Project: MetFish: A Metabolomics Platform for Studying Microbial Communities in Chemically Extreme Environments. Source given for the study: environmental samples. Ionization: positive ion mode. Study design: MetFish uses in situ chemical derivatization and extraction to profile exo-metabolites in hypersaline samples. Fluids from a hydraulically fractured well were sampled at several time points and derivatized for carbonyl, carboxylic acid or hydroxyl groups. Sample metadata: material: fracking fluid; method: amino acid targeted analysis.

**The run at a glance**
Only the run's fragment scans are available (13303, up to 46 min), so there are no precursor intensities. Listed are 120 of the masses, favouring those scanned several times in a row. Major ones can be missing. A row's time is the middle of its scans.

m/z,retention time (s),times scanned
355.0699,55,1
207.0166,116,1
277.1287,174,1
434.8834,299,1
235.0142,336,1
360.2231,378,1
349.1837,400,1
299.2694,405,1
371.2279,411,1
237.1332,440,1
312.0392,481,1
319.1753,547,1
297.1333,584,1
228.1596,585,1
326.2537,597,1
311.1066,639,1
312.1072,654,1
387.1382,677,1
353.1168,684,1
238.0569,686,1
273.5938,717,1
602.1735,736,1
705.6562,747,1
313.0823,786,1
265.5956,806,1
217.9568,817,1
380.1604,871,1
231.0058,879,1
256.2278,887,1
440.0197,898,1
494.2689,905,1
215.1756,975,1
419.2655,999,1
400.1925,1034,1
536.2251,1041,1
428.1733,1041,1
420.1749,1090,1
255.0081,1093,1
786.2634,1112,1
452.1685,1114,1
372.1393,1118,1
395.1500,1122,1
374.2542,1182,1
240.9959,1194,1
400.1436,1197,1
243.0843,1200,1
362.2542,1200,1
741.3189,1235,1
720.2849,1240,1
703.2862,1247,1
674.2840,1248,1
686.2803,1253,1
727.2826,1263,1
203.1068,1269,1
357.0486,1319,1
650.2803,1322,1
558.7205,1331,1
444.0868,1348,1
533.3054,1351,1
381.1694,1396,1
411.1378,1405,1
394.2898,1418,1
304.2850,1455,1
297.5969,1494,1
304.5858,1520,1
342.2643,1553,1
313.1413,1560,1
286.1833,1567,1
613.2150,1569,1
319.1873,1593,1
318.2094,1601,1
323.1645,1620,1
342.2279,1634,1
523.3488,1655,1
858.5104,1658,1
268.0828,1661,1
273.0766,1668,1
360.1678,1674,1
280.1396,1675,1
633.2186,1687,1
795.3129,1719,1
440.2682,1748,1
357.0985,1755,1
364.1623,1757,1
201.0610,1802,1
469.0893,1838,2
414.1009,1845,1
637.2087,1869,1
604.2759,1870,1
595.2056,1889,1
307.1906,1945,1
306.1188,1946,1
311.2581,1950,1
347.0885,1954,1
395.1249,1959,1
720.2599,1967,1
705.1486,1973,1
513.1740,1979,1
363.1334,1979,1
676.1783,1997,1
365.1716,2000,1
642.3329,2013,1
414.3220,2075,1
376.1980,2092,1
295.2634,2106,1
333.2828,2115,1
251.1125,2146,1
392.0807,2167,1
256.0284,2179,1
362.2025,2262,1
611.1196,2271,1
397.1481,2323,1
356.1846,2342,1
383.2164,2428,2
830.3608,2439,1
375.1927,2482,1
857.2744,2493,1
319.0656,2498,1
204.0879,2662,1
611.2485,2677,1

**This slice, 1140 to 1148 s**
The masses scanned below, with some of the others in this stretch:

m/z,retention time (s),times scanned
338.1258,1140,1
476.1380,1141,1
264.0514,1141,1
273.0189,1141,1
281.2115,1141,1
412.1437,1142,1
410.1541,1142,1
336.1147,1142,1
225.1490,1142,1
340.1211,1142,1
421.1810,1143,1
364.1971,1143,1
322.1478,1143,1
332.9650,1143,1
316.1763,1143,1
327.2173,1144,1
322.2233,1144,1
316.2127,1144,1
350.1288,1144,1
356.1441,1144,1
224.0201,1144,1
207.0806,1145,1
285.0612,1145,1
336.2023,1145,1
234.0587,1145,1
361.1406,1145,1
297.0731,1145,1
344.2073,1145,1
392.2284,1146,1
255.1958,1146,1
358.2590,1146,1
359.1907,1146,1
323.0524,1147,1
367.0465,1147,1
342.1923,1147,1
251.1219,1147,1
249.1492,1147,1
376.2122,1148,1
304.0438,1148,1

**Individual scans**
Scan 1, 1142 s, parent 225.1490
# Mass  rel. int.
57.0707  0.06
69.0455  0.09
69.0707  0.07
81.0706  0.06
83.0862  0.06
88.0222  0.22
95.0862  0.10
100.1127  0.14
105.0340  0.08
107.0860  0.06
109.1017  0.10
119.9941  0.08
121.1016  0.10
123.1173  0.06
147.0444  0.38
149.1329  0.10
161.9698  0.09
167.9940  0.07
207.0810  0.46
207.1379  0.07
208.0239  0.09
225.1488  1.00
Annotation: Best ion formula, uncertain: C13H21O3+.

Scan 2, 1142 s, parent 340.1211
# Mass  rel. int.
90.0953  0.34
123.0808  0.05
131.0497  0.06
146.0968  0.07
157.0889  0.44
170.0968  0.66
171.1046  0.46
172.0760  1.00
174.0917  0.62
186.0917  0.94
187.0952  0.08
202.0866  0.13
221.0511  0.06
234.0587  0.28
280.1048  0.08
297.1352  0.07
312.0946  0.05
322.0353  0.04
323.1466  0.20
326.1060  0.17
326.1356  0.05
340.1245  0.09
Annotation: Formula candidates: C16H22NO5S+, score 0.43. Small ions: 146.0968 C10H12N+.

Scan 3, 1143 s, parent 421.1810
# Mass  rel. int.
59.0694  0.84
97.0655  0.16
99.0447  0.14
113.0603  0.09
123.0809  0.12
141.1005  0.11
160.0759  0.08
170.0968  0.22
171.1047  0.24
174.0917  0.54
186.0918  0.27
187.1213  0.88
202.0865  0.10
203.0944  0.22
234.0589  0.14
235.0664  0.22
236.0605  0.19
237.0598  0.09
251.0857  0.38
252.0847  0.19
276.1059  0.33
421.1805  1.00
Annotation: Small ions: 123.0809 C8H11O+, 113.0603 C6H9O2+, 99.0447 C5H7O2+, 97.0655 C6H9O+.

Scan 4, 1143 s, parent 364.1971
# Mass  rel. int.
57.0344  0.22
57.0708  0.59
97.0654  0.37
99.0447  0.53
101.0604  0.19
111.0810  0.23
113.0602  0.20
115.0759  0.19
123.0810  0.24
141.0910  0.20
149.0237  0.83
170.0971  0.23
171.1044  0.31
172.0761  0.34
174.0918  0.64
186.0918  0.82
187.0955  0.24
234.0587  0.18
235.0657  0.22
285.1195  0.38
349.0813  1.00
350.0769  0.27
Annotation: Small ions: 123.0810 C8H11O+, 115.0759 C6H11O2+, 113.0602 C6H9O2+, 111.0810 C7H11O+, 101.0604 C5H9O2+, 99.0447 C5H7O2+, 97.0654 C6H9O+, 57.0708 C4H9+, 57.0344 C3H5O+.

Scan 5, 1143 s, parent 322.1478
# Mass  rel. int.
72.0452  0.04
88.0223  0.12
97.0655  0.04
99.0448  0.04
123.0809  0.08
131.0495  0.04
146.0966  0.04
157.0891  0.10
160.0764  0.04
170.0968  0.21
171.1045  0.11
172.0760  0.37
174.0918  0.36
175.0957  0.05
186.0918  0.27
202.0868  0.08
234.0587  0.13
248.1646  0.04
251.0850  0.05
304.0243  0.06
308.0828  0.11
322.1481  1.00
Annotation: Formula candidates: C17H24NO3S+, score 0.82. The first would be C17H23NO3S as [M+H]+. Under C17H24NO3S+: assigned ions: 234.0587 C12H12NO2S+, 202.0868 C12H12NO2+, 186.0918 C12H12NO+, 172.0760 C11H10NO+, 160.0764 C10H10NO+, 146.0966 C10H12N+, 131.0495 C9H7O+, 123.0809 C8H11O+, 99.0448 C5H7O2+, 97.0655 C6H9O+, 88.0223 C3H6NS+, 72.0452 C3H6NO+.

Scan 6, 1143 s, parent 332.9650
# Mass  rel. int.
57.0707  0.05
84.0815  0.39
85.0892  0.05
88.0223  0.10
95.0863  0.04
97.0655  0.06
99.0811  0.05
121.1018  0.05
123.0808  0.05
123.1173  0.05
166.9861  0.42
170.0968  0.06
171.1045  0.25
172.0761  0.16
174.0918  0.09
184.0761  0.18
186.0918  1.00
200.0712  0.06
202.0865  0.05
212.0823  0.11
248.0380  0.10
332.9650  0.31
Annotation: Small ions: 97.0655 C6H9O+, 84.0815 C5H10N+, 57.0707 C4H9+. Possible markers: 84.0815 (lysine or pipecolate immonium).

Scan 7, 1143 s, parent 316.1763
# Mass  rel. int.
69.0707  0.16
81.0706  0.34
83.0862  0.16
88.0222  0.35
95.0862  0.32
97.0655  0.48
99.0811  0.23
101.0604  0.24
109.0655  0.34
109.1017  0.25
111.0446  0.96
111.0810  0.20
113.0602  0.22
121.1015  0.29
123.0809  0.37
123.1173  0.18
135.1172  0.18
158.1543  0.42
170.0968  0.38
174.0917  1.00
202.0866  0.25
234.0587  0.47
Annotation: Formula candidates: C15H26NO6+, score 0.44. Small ions: 135.1172 C10H15+, 123.1173 C9H15+, 123.0809 C8H11O+, 121.1015 C9H13+, 113.0602 C6H9O2+, 111.0810 C7H11O+, 111.0446 C6H7O2+, 109.1017 C8H13+, 109.0655 C7H9O+, 101.0604 C5H9O2+, 99.0811 C6H11O+, 97.0655 C6H9O+, 95.0862 C7H11+, 83.0862 C6H11+, 81.0706 C6H9+, 69.0707 C5H9+.

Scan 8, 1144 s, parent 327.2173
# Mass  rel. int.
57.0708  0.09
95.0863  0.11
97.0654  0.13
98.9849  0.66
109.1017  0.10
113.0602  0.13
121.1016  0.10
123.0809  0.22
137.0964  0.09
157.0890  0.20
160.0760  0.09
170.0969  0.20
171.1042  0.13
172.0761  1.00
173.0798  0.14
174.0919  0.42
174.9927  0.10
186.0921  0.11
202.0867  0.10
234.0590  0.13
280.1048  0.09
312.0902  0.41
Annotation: Best ion formula, uncertain: C18H31O5+. Another ion of the same compound would help confirm this. Much of the strong signal is not assigned to this ion.

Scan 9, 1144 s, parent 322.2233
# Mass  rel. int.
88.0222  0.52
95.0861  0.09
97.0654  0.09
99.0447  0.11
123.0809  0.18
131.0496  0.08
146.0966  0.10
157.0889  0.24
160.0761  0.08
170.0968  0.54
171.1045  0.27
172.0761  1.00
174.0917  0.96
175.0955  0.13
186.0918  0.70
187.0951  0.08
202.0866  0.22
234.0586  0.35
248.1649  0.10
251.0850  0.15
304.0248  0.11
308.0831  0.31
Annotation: Small ions: 99.0447 C5H7O2+, 97.0654 C6H9O+, 95.0861 C7H11+.

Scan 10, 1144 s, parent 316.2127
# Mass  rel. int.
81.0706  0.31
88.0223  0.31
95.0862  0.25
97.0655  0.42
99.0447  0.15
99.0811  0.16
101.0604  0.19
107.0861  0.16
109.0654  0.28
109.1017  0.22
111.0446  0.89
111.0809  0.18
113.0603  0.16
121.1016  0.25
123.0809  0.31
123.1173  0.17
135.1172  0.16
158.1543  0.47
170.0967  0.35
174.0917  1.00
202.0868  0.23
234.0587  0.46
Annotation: The ion is C16H30NO5+. Estimated probability 0.97.
Peak assignments: 158.1543 C9H20NO+; 135.1172 C10H15+; 123.1173 C9H15+; 123.0809 C8H11O+; 121.1016 C9H13+; 113.0603 C6H9O2+; 111.0809 C7H11O+; 111.0446 C6H7O2+; 109.1017 C8H13+; 109.0654 C7H9O+; 107.0861 C8H11+; 101.0604 C5H9O2+; 99.0811 C6H11O+; 99.0447 C5H7O2+; 97.0655 C6H9O+; 95.0862 C7H11+; 81.0706 C6H9+

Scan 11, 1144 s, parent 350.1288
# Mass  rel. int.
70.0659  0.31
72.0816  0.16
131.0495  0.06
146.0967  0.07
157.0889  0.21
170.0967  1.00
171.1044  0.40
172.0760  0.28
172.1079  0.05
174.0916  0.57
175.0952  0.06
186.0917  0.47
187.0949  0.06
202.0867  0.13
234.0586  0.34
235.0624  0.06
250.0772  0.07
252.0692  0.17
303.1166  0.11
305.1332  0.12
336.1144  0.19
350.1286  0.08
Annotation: Small ions: 146.0967 C10H12N+, 72.0816 C4H10N+, 70.0659 C4H8N+. Possible markers: 70.0659 (proline immonium).

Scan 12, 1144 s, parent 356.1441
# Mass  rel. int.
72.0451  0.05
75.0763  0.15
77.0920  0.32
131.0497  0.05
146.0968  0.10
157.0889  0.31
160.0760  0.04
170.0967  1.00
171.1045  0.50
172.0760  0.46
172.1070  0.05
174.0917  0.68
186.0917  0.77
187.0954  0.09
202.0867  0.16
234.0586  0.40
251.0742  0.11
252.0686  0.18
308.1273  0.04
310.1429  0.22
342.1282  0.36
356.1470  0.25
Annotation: Probably not a sample metabolite as such: calcium adduct ion, CaC15H28N2O3S+. Estimated probability 0.51.

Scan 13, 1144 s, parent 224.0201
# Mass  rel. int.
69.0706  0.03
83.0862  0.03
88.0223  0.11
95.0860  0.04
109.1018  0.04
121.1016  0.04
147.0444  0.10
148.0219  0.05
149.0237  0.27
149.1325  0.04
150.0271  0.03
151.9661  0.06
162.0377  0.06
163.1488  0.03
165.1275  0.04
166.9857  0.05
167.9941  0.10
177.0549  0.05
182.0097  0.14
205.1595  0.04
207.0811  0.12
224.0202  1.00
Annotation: Best ion formula, uncertain: C10H10NOS2+.

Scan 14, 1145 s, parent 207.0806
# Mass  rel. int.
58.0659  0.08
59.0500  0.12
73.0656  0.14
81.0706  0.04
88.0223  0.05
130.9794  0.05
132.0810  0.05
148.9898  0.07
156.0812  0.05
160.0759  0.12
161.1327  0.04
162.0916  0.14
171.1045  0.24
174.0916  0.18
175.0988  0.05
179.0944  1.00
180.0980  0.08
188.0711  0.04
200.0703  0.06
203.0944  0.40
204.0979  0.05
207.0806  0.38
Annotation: Small ions: 73.0656 C4H9O+, 59.0500 C3H7O+, 58.0659 C3H8N+.

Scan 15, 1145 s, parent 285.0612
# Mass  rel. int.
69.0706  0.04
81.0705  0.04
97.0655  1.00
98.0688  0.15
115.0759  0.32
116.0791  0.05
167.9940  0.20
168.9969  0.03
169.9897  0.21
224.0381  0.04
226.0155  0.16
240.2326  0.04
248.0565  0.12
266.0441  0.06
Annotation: Formula candidates: C12H13O8+, score 0.56. The first would be C12H12O8 as [M+H]+. Small ions: 115.0759 C6H11O2+, 97.0655 C6H9O+.

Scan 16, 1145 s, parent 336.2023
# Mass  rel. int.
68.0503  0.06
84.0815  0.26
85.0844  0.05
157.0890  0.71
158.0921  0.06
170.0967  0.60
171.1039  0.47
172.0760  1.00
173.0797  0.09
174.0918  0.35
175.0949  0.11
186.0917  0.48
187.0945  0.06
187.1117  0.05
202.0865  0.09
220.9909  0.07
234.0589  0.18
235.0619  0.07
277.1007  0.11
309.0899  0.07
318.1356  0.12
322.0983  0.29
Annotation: Best ion formula, uncertain: C15H30NO7+. Another ion of the same compound would help confirm this. Estimated probability 0.68.
Peak assignments: 172.0760 C11H10NO+; 157.0890 C11H11N+•; 84.0815 C5H10N+; 68.0503 C4H6N+

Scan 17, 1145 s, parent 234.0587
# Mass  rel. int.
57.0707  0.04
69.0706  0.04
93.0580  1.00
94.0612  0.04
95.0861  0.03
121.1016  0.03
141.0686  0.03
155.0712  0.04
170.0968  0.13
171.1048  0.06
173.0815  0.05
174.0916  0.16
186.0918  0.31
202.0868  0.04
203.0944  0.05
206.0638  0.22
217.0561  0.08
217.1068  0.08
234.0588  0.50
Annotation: Best ion formula, uncertain: C12H12NO2S+. Estimated probability 0.69.
Peak assignments: 234.0588 C12H12NO2S+ (precursor); 206.0638 C11H12NOS+ loss of CO; 186.0918 C12H12NO+ loss of OS; 93.0580 C6H7N+•

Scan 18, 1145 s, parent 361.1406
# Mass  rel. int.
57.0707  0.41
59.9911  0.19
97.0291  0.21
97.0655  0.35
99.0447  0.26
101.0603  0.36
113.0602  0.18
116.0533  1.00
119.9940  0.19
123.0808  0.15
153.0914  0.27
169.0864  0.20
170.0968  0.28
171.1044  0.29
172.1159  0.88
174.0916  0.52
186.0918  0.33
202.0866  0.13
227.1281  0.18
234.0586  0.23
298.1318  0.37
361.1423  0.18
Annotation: Best ion formula, uncertain: C19H25N2OS2+. Estimated probability 0.57.
Peak assignments: 361.1423 C19H25N2OS2+ (precursor); 186.0918 C12H12NO+; 172.1159 C9H18NS+; 123.0808 C8H11O+; 119.9940 C3H6NS2+; 116.0533 C5H10NS+; 97.0655 C6H9O+; 59.9911 CH2NS+; 57.0707 C4H9+

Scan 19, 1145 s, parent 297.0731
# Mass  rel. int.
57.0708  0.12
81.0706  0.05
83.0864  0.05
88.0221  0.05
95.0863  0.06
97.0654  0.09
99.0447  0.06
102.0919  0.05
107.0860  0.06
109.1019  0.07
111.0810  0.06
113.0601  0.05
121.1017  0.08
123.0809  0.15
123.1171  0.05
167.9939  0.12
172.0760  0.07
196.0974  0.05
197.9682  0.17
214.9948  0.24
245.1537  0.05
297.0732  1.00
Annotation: Formula candidates: C13H17N2O2S2+, score 0.64. The first would be C13H16N2O2S2 as [M+H]+. Under C13H17N2O2S2+: fragment formulas: 214.9948 C7H7N2O2S2+, 197.9682 C7H4NO2S2+, 172.0760 C11H10NO+, 167.9939 C7H6NS2+, 123.1171 C9H15+, 123.0809 C8H11O+, 121.1017 C9H13+, 113.0601 C6H9O2+, 111.0810 C7H11O+, 109.1019 C8H13+, 107.0860 C8H11+, 102.0919 C5H12NO+, 99.0447 C5H7O2+, 97.0654 C6H9O+, 95.0863 C7H11+, 88.0221 C3H6NS+, 83.0864 C6H11+, 81.0706 C6H9+, 57.0708 C4H9+.

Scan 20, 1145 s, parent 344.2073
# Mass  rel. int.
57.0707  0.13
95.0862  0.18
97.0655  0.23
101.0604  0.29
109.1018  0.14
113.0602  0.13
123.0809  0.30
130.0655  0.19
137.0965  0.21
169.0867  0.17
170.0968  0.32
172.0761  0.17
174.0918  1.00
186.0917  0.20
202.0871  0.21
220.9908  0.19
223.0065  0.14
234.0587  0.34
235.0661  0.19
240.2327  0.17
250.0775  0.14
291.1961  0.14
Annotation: Best ion formula, uncertain: C17H30NO6+. Estimated probability 0.72.
Peak assignments: 186.0917 C12H12NO+; 172.0761 C11H10NO+; 169.0867 C9H13O3+; 137.0965 C9H13O+; 123.0809 C8H11O+; 113.0602 C6H9O2+; 109.1018 C8H13+; 101.0604 C5H9O2+; 97.0655 C6H9O+; 95.0862 C7H11+; 57.0707 C4H9+

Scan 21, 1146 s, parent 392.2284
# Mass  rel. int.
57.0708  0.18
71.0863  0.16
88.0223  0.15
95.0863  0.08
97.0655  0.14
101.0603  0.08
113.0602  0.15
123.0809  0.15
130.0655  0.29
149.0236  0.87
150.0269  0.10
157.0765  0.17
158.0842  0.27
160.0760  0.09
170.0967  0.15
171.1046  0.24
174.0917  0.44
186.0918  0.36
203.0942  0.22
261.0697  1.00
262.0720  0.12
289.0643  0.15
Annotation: Small ions: 157.0765 C10H9N2+, 130.0655 C9H8N+, 123.0809 C8H11O+, 113.0602 C6H9O2+, 101.0603 C5H9O2+, 97.0655 C6H9O+, 95.0863 C7H11+, 71.0863 C5H11+, 57.0708 C4H9+. Possible markers: 130.0655 (indole methylene).

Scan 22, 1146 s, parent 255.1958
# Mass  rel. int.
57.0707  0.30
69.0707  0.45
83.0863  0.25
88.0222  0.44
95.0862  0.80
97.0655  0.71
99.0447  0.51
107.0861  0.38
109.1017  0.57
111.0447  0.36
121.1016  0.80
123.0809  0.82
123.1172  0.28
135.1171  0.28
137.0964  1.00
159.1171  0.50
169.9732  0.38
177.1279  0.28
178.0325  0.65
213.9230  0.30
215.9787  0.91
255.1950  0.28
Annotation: C15H27O3+; most likely C15H26O3 as [M+H]+. No structure assigned. Estimated probability 0.88.
Peak assignments: 255.1950 C15H27O3+ (precursor); 177.1279 C12H17O+; 159.1171 C12H15+; 137.0964 C9H13O+; 135.1171 C10H15+; 123.1172 C9H15+; 123.0809 C8H11O+; 121.1016 C9H13+; 111.0447 C6H7O2+; 109.1017 C8H13+; 107.0861 C8H11+; 99.0447 C5H7O2+; 97.0655 C6H9O+; 95.0862 C7H11+; 83.0863 C6H11+; 69.0707 C5H9+; 57.0707 C4H9+

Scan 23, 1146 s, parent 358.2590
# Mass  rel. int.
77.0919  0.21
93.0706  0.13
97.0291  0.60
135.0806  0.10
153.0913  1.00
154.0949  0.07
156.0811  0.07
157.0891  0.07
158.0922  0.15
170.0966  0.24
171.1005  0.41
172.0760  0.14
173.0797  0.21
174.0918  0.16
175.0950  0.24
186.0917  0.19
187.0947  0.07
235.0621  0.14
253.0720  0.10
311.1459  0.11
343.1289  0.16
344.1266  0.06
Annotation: Best ion formula, uncertain: C19H36NO5+. Estimated probability 0.81.
Peak assignments: 186.0917 C12H12NO+; 172.0760 C11H10NO+; 156.0811 C11H10N+; 153.0913 C9H13O2+; 135.0806 C9H11O+; 97.0291 C5H5O2+; 93.0706 C7H9+

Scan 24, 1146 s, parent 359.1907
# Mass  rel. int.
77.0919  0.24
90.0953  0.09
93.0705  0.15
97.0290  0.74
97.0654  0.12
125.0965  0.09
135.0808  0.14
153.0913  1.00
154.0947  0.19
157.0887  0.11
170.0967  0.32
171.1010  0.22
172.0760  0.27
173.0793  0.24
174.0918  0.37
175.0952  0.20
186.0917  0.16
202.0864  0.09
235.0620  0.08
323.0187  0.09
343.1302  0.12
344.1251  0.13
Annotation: Small ions: 97.0654 C6H9O+, 97.0290 C5H5O2+, 93.0705 C7H9+.

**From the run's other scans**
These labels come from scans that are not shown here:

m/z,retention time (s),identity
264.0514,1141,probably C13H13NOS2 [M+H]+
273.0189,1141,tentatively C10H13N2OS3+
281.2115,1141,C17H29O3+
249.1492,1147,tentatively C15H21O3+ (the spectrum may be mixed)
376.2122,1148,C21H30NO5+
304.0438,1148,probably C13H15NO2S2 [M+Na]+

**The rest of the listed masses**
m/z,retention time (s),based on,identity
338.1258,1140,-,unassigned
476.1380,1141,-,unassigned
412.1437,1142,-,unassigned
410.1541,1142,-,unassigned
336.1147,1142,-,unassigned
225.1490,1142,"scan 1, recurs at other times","tentatively C13H21O3+ (perhaps background, or a peak's tail)"
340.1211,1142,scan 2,unassigned
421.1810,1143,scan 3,unassigned
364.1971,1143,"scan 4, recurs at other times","unassigned (perhaps background, or a peak's tail)"
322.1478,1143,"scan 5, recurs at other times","unassigned (perhaps background, or a peak's tail)"
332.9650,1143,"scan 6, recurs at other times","unassigned (perhaps background, or a peak's tail)"
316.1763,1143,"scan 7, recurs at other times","unassigned (perhaps background, or a peak's tail)"
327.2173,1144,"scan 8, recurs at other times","tentatively C18H31O5+ (the spectrum may be mixed) (perhaps background, or a peak's tail)"
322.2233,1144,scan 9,unassigned
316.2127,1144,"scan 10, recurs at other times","C16H30NO5+ (perhaps background, or a peak's tail)"
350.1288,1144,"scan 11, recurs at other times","unassigned (perhaps background, or a peak's tail)"
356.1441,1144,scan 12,probably a calcium adduct ion
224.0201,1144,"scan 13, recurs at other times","tentatively C10H10NOS2+ (perhaps background, or a peak's tail)"
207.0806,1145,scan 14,unassigned
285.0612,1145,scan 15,unassigned
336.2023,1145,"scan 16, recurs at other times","tentatively C15H30NO7+ (perhaps background, or a peak's tail)"
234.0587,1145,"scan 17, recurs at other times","tentatively C12H12NO2S+ (perhaps background, or a peak's tail)"
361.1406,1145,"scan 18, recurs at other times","tentatively C19H25N2OS2+ (perhaps background, or a peak's tail)"
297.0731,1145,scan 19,unassigned
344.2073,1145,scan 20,tentatively C17H30NO6+
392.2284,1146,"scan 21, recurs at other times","unassigned (perhaps background, or a peak's tail)"
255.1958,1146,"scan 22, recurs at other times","probably C15H26O3 [M+H]+ (perhaps background, or a peak's tail)"
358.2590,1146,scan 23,tentatively C19H36NO5+
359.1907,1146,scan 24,unassigned
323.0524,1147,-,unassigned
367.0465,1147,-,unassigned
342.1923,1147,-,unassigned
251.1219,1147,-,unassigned